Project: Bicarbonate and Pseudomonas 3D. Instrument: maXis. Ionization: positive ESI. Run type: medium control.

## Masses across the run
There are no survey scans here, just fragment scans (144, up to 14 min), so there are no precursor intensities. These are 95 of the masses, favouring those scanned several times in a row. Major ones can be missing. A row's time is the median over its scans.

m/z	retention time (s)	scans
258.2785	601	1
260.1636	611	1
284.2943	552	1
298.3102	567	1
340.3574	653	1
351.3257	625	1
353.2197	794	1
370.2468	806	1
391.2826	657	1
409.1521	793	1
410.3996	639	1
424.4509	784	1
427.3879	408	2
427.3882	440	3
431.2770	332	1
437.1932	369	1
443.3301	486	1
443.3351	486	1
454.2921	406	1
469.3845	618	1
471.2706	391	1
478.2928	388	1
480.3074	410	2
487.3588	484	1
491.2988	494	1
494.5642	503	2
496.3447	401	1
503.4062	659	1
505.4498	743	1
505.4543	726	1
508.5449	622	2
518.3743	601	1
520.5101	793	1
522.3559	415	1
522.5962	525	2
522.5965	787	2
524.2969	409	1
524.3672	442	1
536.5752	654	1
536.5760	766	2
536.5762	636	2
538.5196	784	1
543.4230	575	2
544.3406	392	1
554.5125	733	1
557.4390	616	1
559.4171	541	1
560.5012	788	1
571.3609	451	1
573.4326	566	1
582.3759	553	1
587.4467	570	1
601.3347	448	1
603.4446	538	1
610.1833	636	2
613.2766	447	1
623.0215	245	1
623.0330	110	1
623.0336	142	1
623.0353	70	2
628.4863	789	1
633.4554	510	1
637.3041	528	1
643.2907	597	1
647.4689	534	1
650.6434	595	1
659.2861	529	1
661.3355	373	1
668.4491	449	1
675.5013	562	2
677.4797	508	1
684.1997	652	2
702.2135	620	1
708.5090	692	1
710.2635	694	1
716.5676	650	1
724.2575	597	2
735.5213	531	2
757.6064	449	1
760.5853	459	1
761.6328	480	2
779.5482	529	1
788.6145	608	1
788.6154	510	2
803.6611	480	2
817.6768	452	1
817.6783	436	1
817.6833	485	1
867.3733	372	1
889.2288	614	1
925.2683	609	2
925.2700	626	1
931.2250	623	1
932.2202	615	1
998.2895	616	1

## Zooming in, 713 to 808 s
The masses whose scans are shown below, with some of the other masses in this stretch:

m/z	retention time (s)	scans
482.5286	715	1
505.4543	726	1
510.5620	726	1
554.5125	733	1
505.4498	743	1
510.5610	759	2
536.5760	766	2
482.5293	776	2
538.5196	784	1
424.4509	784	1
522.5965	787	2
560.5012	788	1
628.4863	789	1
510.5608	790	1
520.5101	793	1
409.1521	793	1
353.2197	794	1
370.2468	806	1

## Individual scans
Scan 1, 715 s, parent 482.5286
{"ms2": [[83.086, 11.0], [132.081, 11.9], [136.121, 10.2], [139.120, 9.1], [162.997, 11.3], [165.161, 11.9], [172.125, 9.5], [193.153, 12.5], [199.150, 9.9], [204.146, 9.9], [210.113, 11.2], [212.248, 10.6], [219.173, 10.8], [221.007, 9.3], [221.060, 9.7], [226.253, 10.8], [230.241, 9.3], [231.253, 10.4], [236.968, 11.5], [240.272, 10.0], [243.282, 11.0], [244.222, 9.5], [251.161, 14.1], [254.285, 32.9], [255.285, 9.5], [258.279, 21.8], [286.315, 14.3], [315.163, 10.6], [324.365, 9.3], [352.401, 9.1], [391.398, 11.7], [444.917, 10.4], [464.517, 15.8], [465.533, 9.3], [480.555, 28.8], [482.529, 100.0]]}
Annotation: Ion formula C32H68NO+; adduct and structure open. This scan alone may not settle the call.

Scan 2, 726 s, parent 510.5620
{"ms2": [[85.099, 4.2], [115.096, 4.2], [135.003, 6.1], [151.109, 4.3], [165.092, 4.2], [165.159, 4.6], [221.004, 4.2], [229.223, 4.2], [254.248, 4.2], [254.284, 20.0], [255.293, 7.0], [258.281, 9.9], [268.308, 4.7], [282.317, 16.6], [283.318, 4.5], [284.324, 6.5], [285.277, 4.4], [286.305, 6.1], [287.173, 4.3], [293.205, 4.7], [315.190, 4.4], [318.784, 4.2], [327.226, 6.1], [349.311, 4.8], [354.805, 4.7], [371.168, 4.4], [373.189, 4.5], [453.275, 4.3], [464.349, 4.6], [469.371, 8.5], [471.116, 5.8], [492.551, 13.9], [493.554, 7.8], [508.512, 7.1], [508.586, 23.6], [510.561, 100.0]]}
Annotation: Ion formula probably C34H72NO+.

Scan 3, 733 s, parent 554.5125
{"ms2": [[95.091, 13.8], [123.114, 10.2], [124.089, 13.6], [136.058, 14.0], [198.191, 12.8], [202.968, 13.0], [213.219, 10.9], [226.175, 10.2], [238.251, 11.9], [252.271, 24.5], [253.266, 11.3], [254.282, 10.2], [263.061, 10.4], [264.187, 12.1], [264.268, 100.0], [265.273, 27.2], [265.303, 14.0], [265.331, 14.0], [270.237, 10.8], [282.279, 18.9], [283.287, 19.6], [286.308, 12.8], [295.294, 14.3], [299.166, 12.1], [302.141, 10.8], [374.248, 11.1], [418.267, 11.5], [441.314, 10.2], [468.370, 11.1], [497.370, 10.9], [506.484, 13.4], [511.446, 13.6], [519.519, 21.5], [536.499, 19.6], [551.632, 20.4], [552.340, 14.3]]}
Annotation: Ion C34H68NO4+, likely [M+H]+ of C34H67NO4; structure open. Some main peaks are unassigned, so the spectrum may be mixed.

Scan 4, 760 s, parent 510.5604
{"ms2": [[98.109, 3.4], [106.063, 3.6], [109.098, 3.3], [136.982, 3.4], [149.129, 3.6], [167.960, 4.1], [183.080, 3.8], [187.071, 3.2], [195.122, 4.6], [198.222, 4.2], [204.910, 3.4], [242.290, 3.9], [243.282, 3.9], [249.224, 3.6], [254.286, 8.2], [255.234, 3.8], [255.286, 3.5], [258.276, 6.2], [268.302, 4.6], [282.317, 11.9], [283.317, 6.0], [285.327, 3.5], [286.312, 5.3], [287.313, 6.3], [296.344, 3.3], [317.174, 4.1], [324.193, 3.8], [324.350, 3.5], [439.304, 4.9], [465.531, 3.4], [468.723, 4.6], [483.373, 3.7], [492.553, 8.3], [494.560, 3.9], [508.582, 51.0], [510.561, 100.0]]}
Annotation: Ion formula probably C34H72NO+. This scan alone may not settle the call.

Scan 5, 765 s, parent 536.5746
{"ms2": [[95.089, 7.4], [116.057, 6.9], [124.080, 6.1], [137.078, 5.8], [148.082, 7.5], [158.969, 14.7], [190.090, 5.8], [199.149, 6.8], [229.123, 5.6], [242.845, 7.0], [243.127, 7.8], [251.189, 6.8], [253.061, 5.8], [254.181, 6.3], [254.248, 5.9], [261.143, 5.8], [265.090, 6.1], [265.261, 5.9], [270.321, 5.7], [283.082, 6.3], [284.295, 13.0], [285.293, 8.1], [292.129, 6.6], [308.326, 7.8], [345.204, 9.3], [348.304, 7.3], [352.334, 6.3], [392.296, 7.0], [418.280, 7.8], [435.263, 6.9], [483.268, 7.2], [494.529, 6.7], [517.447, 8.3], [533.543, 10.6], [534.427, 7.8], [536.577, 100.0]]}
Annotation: Ion formula probably C36H74NO+. This scan alone may not settle the call.

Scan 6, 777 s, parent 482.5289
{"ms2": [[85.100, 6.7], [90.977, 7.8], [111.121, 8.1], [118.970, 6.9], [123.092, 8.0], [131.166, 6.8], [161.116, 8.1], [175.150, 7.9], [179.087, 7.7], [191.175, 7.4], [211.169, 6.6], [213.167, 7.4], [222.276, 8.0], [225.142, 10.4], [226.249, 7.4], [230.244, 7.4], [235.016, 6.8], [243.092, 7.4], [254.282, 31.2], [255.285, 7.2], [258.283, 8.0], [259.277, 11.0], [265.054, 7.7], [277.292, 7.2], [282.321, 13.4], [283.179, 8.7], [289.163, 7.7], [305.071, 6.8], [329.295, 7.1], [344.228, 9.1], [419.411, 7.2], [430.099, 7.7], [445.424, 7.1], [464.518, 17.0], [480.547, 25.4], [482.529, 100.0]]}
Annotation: Ion formula C32H68NO+; adduct and structure open. This scan alone may not settle the call.

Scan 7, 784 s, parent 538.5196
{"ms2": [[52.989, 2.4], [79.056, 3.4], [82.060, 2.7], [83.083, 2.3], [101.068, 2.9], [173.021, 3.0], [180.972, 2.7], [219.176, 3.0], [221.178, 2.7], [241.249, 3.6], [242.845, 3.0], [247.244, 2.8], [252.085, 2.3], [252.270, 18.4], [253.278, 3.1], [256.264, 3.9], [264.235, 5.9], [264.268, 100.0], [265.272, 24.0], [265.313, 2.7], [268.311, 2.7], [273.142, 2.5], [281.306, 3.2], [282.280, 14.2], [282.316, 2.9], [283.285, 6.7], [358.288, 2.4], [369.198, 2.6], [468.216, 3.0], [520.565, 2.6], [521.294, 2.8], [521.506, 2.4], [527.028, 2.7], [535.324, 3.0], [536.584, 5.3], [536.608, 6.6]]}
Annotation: Cer 18:1;O2/16:0, C34H67NO3, [M+H]+; ceramide by its class-specific fragments.
Fragment ions:
282.280 C18H36NO+
264.268 C18H34N+
252.270 C17H34N+

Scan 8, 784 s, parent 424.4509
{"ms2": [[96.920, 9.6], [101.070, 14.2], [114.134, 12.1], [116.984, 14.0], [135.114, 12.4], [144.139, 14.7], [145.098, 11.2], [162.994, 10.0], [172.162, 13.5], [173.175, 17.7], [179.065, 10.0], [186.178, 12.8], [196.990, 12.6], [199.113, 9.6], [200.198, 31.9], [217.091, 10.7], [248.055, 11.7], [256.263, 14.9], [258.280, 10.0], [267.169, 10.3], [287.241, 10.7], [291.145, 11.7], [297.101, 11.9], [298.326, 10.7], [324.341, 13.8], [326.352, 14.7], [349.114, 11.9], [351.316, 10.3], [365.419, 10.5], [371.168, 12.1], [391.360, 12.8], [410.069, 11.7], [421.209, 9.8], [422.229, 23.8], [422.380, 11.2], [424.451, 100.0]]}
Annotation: Ion formula probably C28H58NO+. This scan alone may not settle the call. Some main peaks are unassigned, so the spectrum may be mixed.

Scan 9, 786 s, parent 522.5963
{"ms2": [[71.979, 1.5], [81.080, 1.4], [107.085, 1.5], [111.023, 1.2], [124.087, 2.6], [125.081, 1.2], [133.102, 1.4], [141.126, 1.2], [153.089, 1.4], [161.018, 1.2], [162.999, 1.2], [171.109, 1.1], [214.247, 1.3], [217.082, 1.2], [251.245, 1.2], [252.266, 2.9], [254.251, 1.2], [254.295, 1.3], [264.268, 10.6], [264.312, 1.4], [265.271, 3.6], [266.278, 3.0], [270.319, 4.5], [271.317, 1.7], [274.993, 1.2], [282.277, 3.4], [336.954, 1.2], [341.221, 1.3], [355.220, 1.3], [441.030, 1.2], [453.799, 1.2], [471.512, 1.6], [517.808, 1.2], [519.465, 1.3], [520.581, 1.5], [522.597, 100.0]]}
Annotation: Ion formula probably C36H76N+.

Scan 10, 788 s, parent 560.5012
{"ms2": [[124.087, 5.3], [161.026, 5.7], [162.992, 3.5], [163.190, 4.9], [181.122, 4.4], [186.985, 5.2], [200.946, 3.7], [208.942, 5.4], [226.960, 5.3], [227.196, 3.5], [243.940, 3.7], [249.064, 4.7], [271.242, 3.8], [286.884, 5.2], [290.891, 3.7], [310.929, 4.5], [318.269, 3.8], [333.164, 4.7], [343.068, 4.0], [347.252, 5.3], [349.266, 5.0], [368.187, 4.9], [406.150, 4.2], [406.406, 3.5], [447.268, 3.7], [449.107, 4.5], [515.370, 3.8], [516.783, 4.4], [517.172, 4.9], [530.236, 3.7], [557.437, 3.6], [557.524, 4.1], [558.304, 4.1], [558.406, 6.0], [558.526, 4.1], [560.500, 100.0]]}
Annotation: Comes out with scan 7, and the two masses fit one molecule, C34H67NO3, as [M+H]+ there and [M+Na]+ here. The ion is then C34H67NNaO3+.

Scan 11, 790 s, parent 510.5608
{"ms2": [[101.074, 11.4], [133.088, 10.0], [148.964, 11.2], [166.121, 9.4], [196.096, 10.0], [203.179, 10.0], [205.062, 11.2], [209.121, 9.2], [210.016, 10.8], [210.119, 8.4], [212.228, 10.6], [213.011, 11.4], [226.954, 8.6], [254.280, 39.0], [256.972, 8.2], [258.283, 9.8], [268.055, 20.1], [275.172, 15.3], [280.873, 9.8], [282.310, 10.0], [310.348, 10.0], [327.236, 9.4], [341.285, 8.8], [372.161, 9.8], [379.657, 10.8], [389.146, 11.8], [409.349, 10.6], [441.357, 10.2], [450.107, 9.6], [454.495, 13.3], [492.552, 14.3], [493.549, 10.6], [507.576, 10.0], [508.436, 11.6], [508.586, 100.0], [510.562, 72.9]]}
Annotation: Ion formula probably C34H72NO+. This scan alone may not settle the call. Some main peaks are unassigned, so the spectrum may be mixed.

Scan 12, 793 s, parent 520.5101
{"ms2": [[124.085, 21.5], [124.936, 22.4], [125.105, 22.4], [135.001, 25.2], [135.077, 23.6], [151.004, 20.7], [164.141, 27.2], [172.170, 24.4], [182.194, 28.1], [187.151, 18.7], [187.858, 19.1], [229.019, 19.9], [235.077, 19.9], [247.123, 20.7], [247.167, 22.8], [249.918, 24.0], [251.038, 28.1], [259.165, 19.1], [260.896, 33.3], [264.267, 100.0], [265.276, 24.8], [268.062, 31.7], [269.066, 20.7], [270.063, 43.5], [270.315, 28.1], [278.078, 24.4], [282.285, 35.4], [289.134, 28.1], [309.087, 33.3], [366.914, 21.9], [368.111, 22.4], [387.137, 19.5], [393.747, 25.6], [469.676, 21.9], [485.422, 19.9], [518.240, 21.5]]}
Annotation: Level 3: Cer 18:1;O2/16:0 | C34H67NO3 | [M+H-H2O]+.
Fragment ions:
270.315 C18H40N+
264.267 C18H34N+
172.170 C10H22NO+

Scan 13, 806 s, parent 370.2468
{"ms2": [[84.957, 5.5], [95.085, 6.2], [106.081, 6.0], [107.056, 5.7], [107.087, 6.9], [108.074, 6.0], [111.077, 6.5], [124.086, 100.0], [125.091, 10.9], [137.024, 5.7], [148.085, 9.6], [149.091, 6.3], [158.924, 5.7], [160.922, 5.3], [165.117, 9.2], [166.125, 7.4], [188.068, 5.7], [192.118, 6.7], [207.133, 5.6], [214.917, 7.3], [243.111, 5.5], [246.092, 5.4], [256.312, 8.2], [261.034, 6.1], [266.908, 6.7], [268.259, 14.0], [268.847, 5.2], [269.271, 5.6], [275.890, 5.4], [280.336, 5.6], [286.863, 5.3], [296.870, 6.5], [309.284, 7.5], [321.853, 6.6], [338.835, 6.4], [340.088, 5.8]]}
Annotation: Low-mass fragments fit 149.091 C5H13N2O3+, 95.085 C7H11+.

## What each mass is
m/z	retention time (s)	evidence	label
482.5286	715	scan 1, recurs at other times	probably C32H68NO+ (perhaps background, or a peak's tail)
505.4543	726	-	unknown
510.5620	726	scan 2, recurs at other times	tentatively C34H72NO+ (perhaps background, or a peak's tail)
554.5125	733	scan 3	probably C34H67NO4 [M+H]+ (the spectrum may be mixed)
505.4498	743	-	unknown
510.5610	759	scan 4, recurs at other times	tentatively C34H72NO+ (perhaps background, or a peak's tail)
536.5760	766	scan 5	tentatively C36H74NO+
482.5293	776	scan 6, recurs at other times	probably C32H68NO+ (perhaps background, or a peak's tail)
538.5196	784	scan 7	Cer 18:1;O2/16:0, C34H67NO3 [M+H]+
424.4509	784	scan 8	tentatively C28H58NO+ (the spectrum may be mixed)
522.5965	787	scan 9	tentatively C36H76N+
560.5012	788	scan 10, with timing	probably [M+Na]+ of the molecule that gives 538.5196 (Cer 18:1;O2/16:0)
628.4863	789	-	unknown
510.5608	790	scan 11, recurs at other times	tentatively C34H72NO+ (the spectrum may be mixed) (perhaps background, or a peak's tail)
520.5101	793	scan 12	Cer 18:1;O2/16:0, C34H67NO3 [M+H-H2O]+
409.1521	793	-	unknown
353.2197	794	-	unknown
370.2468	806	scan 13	unknown

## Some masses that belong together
- At 784 s, 2 masses probably come from one molecule, Cer 18:1;O2/16:0 (C34H67NO3): 538.5196 [M+H]+ and 560.5012 [M+Na]+.